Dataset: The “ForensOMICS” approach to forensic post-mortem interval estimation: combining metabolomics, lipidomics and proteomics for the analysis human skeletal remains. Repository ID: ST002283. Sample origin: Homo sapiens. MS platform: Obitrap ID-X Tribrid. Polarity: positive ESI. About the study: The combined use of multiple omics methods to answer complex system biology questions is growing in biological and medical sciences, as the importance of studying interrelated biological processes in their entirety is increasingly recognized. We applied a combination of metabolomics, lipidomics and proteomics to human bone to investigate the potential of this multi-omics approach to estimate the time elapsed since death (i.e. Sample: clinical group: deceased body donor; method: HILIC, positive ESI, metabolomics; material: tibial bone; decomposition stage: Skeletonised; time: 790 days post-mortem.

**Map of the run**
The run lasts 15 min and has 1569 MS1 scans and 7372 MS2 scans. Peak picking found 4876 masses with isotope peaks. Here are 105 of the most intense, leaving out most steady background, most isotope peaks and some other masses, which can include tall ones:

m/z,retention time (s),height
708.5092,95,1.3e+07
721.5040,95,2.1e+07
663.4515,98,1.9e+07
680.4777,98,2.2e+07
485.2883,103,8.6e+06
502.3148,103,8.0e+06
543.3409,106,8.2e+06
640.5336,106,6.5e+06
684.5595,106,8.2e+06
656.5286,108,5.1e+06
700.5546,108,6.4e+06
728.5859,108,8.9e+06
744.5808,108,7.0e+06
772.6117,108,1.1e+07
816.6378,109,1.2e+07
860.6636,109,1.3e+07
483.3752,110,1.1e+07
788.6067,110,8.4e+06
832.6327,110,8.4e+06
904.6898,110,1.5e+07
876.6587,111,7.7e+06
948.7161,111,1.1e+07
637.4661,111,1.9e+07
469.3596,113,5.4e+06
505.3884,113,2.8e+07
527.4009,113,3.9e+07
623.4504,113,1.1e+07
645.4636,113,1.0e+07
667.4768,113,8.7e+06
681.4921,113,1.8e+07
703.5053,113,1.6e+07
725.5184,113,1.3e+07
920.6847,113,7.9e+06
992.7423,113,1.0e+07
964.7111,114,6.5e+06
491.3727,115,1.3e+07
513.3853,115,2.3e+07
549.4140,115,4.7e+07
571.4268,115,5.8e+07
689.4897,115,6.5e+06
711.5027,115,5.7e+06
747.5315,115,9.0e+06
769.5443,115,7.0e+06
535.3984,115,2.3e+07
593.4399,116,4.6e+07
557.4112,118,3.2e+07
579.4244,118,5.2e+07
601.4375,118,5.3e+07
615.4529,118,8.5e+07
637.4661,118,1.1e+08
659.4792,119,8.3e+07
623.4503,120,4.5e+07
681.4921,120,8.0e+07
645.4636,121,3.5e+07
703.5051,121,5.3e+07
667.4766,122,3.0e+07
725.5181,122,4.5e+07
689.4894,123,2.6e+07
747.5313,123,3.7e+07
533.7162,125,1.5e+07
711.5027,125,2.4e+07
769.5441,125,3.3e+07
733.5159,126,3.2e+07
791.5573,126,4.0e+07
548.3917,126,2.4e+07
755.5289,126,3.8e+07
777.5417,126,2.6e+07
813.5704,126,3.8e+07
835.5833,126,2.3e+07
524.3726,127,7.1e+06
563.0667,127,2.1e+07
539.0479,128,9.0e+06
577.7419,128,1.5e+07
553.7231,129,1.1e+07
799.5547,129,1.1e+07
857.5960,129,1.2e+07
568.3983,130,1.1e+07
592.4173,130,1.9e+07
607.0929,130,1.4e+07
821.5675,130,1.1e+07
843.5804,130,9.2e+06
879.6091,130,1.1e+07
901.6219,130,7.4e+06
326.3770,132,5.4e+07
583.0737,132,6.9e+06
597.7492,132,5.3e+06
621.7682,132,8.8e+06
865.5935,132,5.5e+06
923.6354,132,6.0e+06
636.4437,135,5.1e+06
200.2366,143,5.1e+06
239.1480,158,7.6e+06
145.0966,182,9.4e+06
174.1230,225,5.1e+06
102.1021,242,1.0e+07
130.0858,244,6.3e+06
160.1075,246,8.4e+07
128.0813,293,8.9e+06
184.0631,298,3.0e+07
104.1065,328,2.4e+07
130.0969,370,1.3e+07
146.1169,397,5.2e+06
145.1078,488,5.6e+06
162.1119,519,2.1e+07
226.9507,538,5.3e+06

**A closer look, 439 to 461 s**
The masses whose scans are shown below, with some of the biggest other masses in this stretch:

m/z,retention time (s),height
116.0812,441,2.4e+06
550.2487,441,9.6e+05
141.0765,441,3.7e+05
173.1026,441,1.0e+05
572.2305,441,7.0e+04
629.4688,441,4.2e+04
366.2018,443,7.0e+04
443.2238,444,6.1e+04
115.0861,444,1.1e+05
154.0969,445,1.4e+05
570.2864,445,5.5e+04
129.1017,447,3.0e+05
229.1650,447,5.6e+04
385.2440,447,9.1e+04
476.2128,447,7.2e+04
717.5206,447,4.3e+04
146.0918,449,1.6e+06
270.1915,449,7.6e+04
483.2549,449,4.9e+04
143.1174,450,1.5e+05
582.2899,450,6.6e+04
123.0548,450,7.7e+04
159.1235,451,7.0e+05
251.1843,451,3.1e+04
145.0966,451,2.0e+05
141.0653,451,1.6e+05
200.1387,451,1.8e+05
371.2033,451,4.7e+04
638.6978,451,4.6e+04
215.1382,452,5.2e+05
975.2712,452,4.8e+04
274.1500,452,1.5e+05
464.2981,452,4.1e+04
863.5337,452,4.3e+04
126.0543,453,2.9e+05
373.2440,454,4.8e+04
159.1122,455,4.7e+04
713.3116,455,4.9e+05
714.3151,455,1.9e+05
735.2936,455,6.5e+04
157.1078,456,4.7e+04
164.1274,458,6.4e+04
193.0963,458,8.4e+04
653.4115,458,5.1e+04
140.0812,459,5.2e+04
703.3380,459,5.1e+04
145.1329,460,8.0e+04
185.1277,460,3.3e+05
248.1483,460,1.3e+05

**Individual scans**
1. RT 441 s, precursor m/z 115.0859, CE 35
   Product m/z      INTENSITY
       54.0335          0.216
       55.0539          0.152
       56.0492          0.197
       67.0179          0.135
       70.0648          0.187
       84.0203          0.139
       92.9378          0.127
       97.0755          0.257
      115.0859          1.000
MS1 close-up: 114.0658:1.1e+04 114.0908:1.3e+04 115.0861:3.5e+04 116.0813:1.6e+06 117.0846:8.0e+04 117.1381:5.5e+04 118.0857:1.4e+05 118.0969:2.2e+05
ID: Ion C5H11N2O+, likely [M+H]+ of C5H10N2O; structure open.
Peak assignments:
54.0335: C3H4N+
55.0539: C4H7+
56.0492: C3H6N+
70.0648: C4H8N+
97.0755: C5H9N2+
115.0859: C5H11N2O+ (precursor)

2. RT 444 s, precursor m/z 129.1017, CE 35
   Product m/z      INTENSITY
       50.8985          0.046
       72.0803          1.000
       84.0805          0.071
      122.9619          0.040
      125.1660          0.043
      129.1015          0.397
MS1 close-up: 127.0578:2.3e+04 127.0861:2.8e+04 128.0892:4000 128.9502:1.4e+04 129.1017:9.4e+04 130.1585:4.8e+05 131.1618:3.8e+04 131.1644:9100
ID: Ion C6H13N2O+, likely [M+H]+ of C6H12N2O; structure open.
Structure candidates for C6H12N2O [M+H]+, most likely first:
2-amino-1-pyrrolidin-1-ylethanone, NCC(=O)N1CCCC1: 0.28
2-amino-1-(3-methylazetidin-1-yl)ethanone, CC1CN(C(=O)CN)C1: 0.04
none of these: 0.68
Peak assignments:
72.0803: C4H10N+
84.0805: C5H10N+
129.1015: C6H13N2O+ (precursor)

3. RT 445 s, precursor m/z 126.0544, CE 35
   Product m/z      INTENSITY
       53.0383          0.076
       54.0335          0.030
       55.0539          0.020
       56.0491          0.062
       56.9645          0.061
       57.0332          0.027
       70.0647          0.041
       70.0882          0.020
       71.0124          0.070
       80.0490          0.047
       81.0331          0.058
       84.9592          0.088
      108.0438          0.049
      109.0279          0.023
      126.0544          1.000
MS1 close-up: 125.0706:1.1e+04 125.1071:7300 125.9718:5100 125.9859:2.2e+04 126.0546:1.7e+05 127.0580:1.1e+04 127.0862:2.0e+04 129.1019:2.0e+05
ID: Ion C6H8NO2+, likely [M+H]+ of C6H7NO2; structure open.
Structure candidates for C6H7NO2 [M+H]+, most likely first:
7-methyl-4H-1,4-oxazepin-5-one, CC1=CC(=O)NC=CO1: 0.09
2-methyl-4H-1,4-oxazepin-5-one, CC1=CNC(=O)C=CO1: 0.06
Cc1occc(=O)c1N (in silico): 0.04
2-methyl-1,4-oxazepin-6-ol, CC1=CN=CC(O)=CO1: 0.03
Cc1c(N)occc1=O (in silico): 0.03
none of these: 0.75
Peak assignments:
53.0383: C4H5+
54.0335: C3H4N+
55.0539: C4H7+
56.0491: C3H6N+
57.0332: C3H5O+
70.0647: C4H8N+
71.0124: C3H3O2+
80.0490: C5H6N+
81.0331: C5H5O+
108.0438: C6H6NO+
109.0279: C6H5O2+
126.0544: C6H8NO2+ (precursor)

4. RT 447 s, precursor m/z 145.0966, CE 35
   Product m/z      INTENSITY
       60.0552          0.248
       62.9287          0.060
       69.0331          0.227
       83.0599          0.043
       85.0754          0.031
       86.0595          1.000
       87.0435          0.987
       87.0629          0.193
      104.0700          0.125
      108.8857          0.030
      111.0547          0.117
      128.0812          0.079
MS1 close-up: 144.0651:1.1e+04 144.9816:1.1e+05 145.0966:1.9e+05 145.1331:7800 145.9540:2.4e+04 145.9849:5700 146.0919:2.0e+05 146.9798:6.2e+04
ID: Ion C6H13N2O2+, likely [M+H]+ of C6H12N2O2; structure open. Class: Carboxylic acids and derivatives.
Structure candidates for C6H12N2O2 [M+H]+, most likely first:
CC(N)=NCCCC(=O)O (in silico): 0.22
none of these: 0.78
Peak assignments:
69.0331: C4H5O+
83.0599: C4H7N2+
86.0595: C4H8NO+
87.0435: C4H7O2+
104.0700: C4H10NO2+
111.0547: C5H7N2O+

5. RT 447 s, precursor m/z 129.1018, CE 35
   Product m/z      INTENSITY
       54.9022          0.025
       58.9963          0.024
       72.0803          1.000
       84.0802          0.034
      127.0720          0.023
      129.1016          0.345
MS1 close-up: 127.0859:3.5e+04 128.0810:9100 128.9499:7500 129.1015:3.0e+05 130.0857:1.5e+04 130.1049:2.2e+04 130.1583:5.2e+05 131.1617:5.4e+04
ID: Ion formula C6H13N2O+; adduct and structure open.
Structure candidates for C6H12N2O [M+H]+, most likely first:
2-amino-1-pyrrolidin-1-ylethanone, NCC(=O)N1CCCC1: 0.15
none of these: 0.85
Peak assignments:
72.0803: C4H10N+
129.1016: C6H13N2O+ (precursor)

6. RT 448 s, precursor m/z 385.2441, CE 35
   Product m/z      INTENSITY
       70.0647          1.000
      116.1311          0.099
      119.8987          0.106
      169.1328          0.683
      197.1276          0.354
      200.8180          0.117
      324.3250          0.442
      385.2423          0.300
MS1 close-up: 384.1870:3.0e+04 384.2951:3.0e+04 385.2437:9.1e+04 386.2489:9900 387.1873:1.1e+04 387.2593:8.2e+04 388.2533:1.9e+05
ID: Best ion formula, uncertain: C18H33N4O5+.
Peak assignments:
70.0647: C4H8N+
169.1328: C9H17N2O+
197.1276: C10H17N2O2+
385.2423: C18H33N4O5+ (precursor)

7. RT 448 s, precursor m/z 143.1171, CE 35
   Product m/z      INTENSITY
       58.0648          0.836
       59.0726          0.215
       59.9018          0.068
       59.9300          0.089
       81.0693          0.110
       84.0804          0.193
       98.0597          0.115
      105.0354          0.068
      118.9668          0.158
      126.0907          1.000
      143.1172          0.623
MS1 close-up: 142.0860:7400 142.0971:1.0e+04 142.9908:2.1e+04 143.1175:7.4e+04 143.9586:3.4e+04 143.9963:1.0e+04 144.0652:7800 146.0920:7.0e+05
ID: Ion formula C7H15N2O+; adduct and structure open.
Peak assignments:
58.0648: C3H8N+
81.0693: C6H9+
84.0804: C5H10N+
98.0597: C5H8NO+
126.0907: C7H12NO+
143.1172: C7H15N2O+ (precursor)

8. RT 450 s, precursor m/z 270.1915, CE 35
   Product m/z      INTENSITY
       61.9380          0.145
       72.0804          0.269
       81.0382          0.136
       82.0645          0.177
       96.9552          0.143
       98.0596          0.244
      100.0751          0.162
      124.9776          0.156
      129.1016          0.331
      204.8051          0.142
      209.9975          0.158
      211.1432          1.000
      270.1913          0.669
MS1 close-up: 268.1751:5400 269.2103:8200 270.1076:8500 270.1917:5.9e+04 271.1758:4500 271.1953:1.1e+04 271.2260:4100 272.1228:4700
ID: Best ion formula, uncertain: C12H24N5O2+. This scan alone may not settle the call.
Structure candidates for C12H23N5O2 [M+H]+, most likely first:
cyclo(L-Leu-Arg), CC(C)CC1NC(=O)C(CCCNC(=N)N)NC1=O: 0.29
none of these: 0.71
Peak assignments:
72.0804: C4H10N+
82.0645: C5H8N+
98.0596: C5H8NO+
100.0751: C5H10NO+
129.1016: C6H13N2O+
211.1432: C11H19N2O2+
270.1913: C12H24N5O2+ (precursor)

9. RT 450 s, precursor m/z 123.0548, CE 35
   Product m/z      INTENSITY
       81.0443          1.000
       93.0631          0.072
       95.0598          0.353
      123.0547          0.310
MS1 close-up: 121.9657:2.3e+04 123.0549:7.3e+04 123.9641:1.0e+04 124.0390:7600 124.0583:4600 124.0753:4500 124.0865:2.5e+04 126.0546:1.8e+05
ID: Ion C6H7N2O+, likely [M+H]+ of C6H6N2O; structure open.
Structure candidates, most likely first:
2-Acetylpyrazine, CC(=O)c1cnccn1 as [M+H]+: 0.43
imidazole propionate, O=C(O)CCc1c[nH]cn1 as [M+H-H2O]+: 0.08
N-cyano-N-prop-1-ynylacetamide, CC#CN(C#N)C(C)=O as [M+H]+: 0.04
1-pyrazin-2-ylethenol, C=C(O)c1cnccn1 as [M+H]+: 0.04
none of these: 0.41
Peak assignments:
81.0443: C4H5N2+
95.0598: C5H7N2+
123.0547: C6H7N2O+ (precursor)

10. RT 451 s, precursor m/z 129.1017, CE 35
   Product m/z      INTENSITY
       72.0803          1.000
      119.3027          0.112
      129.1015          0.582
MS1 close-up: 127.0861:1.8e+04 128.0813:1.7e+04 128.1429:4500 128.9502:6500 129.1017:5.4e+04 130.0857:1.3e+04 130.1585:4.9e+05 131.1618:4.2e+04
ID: Ion C6H13N2O+, likely [M+H]+ of C6H12N2O; structure open. Class: Carboxylic acids and derivatives. This scan alone may not settle the call.
Structure candidates for C6H12N2O [M+H]+, most likely first:
2-amino-1-pyrrolidin-1-ylethanone, NCC(=O)N1CCCC1: 0.29
none of these: 0.71
Peak assignments:
72.0803: C4H10N+
129.1015: C6H13N2O+ (precursor)

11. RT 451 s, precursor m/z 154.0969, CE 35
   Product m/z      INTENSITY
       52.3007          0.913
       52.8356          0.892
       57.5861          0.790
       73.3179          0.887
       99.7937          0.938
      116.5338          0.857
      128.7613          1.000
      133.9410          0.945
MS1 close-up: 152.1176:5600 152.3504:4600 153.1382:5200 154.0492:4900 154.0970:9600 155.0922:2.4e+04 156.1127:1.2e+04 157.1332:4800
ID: Ion formula C7H12N3O+; adduct and structure open. This scan alone may not settle the call. Some main peaks are unassigned, so the spectrum may be mixed.

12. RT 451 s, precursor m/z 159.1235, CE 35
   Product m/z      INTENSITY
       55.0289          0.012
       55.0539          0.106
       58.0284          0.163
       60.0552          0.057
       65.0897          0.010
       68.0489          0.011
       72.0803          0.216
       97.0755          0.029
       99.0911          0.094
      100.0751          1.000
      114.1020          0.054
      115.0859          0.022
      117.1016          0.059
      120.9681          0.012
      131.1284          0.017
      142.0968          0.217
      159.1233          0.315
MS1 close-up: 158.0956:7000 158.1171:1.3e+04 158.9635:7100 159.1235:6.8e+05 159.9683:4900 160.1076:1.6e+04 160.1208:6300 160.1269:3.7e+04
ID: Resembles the [M+H]+ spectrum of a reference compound (CCCCC(=O)NCCCCN=C(N)N, m/z 215.1866); the precursor differs by -C4H8. That gives C6H14N4O ([M+H]+). The formula is firmer than the structure.
Peak assignments:
58.0284: C2H4NO+
72.0803: C4H10N+
97.0755: C5H9N2+
99.0911: C5H11N2+
100.0751: C5H10NO+
114.1020: C5H12N3+
115.0859: C5H11N2O+
117.1016: C5H13N2O+
142.0968: C6H12N3O+
159.1233: C6H15N4O+ (precursor)

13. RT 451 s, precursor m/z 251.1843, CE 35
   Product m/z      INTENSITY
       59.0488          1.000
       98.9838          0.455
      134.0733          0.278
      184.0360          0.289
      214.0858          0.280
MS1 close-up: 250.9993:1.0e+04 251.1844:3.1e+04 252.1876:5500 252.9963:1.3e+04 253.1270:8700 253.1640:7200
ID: Best ion formula, uncertain: C12H27O5+.

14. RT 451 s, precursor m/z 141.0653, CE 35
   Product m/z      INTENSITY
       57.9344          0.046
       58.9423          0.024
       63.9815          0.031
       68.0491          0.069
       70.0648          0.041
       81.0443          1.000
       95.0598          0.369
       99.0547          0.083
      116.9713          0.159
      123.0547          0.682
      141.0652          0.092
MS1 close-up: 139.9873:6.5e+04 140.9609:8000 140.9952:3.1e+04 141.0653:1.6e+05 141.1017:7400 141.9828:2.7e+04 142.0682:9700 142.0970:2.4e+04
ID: [M+H]+ of C6H8N2O2; best candidate, uncertain: imidazole propionate, O=C(O)CCc1c[nH]cn1. Class: Azoles.
Structure candidates for C6H8N2O2 [M+H]+, most likely first:
imidazole propionate, O=C(O)CCc1c[nH]cn1: 0.52
2-(1,2-dihydropyrazin-2-yl)acetic acid, O=C(O)CC1C=NC=CN1: 0.05
none of these: 0.43
Peak assignments:
68.0491: C4H6N+
70.0648: C4H8N+
81.0443: C4H5N2+
95.0598: C5H7N2+
99.0547: C4H7N2O+
123.0547: C6H7N2O+
141.0652: C6H9N2O2+ (precursor)

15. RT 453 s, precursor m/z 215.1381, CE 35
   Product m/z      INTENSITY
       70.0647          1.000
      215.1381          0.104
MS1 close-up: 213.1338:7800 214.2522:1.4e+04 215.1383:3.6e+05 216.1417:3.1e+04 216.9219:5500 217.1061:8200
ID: [M+H]+ of C10H18N2O3; a weak lead is H-Pro-Val-OH, CC(C)C(NC(=O)C1CCCN1)C(=O)O or something close to it. Class: Carboxylic acids and derivatives. This scan alone may not settle the call.
Peak assignments:
70.0647: C4H8N+
215.1381: C10H19N2O3+ (precursor)

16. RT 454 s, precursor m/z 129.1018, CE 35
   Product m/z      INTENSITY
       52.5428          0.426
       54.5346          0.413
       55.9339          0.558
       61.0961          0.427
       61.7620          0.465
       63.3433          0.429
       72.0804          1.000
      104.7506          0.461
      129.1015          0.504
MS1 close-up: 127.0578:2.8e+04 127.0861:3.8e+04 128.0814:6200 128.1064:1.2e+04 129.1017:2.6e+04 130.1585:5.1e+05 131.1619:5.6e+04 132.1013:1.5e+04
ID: Ion C6H13N2O+, likely [M+H]+ of C6H12N2O; structure open. Some main peaks are unassigned, so the spectrum may be mixed.

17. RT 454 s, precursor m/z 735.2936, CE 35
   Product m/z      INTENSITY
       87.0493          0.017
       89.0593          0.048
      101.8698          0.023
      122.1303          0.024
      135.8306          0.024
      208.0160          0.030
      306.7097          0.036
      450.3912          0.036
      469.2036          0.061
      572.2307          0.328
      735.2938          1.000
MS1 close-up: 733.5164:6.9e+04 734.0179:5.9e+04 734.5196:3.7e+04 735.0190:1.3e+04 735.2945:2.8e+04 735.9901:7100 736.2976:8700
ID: Best ion formula, uncertain: C34H44N6NaO11+.
Peak assignments:
89.0593: C4H9O2+
735.2938: C34H44N6NaO11+ (precursor)

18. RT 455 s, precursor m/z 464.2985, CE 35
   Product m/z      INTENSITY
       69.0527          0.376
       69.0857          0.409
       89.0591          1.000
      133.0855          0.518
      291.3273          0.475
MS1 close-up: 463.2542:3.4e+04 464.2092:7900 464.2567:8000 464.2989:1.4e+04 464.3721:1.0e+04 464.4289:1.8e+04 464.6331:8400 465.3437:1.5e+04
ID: Ion formula C26H42NO6+; adduct and structure open.

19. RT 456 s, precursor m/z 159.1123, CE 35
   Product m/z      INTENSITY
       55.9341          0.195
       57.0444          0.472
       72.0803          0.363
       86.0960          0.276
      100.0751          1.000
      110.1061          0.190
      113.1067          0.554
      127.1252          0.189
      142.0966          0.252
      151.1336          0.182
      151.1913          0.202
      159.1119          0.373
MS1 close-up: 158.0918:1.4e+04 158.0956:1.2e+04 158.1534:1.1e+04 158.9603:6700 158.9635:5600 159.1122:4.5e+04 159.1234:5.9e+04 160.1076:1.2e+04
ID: Ion C7H15N2O2+, likely [M+H]+ of C7H14N2O2; structure open. The spectrum may be mixed.
Peak assignments:
57.0444: C2H5N2+
72.0803: C4H10N+
86.0960: C5H12N+
100.0751: C5H10NO+
113.1067: C6H13N2+
159.1119: C7H15N2O2+ (precursor)

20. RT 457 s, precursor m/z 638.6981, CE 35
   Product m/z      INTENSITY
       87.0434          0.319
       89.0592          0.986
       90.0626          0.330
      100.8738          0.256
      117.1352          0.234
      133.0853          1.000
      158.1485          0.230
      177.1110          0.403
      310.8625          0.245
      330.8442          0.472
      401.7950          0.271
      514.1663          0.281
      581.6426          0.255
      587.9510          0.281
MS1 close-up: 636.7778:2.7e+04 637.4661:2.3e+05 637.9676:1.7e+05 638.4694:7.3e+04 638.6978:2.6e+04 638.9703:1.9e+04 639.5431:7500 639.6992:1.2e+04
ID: No confident match or formula. The spectrum may be mixed.

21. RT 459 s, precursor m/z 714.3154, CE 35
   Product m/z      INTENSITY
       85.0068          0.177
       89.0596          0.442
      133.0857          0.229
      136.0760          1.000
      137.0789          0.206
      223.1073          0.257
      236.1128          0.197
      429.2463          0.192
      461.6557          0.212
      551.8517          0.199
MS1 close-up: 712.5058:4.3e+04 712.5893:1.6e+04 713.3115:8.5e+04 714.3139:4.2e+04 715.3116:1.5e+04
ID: No confident match or formula.

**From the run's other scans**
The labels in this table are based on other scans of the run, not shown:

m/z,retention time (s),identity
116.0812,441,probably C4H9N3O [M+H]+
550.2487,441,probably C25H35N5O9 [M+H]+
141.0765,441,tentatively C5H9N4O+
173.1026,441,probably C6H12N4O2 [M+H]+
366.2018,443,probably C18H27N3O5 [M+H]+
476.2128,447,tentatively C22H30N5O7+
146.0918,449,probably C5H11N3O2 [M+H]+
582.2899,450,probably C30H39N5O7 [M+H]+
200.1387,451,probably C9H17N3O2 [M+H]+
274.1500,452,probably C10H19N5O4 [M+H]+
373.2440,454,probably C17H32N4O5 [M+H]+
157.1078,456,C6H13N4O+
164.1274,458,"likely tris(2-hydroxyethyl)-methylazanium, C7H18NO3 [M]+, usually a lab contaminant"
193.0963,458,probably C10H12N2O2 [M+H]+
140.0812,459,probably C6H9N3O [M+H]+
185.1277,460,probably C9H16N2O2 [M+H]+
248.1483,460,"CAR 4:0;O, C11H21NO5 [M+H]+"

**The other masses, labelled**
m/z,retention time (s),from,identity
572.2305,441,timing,probably [M+Na]+ of the molecule that gives 550.2487 (C25H35N5O9)
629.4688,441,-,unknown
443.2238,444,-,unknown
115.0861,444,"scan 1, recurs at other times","probably C5H10N2O [M+H]+ (perhaps background, or a peak's tail)"
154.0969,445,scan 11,probably C7H12N3O+ (the spectrum may be mixed)
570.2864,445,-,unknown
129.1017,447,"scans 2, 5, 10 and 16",probably C6H12N2O [M+H]+
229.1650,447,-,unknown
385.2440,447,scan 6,tentatively C18H33N4O5+
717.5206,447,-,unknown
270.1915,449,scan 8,tentatively C12H24N5O2+
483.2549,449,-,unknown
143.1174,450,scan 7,C7H15N2O+
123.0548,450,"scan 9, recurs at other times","probably C6H6N2O [M+H]+ (perhaps background, or a peak's tail)"
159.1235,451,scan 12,probably C6H14N4O [M+H]+
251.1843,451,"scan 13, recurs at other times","tentatively C12H27O5+ (perhaps background, or a peak's tail)"
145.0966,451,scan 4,probably C6H12N2O2 [M+H]+
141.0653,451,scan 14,"tentatively imidazole propionate, C6H8N2O2 [M+H]+"
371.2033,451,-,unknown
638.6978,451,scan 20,unknown
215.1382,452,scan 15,"tentatively H-Pro-Val-OH or an isomer, C10H18N2O3 [M+H]+"
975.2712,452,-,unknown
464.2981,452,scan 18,C26H42NO6+
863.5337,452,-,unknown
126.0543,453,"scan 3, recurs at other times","probably C6H7NO2 [M+H]+ (perhaps background, or a peak's tail)"
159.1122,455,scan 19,probably C7H14N2O2 [M+H]+ (the spectrum may be mixed)
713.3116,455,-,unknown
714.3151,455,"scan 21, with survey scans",probably an isotope peak of 713.3116
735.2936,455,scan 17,tentatively C34H44N6NaO11+
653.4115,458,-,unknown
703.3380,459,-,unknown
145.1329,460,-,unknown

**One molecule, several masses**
- At 441 s, 2 masses probably come from one molecule, C25H35N5O9: 550.2487 [M+H]+ and 572.2305 [M+Na]+.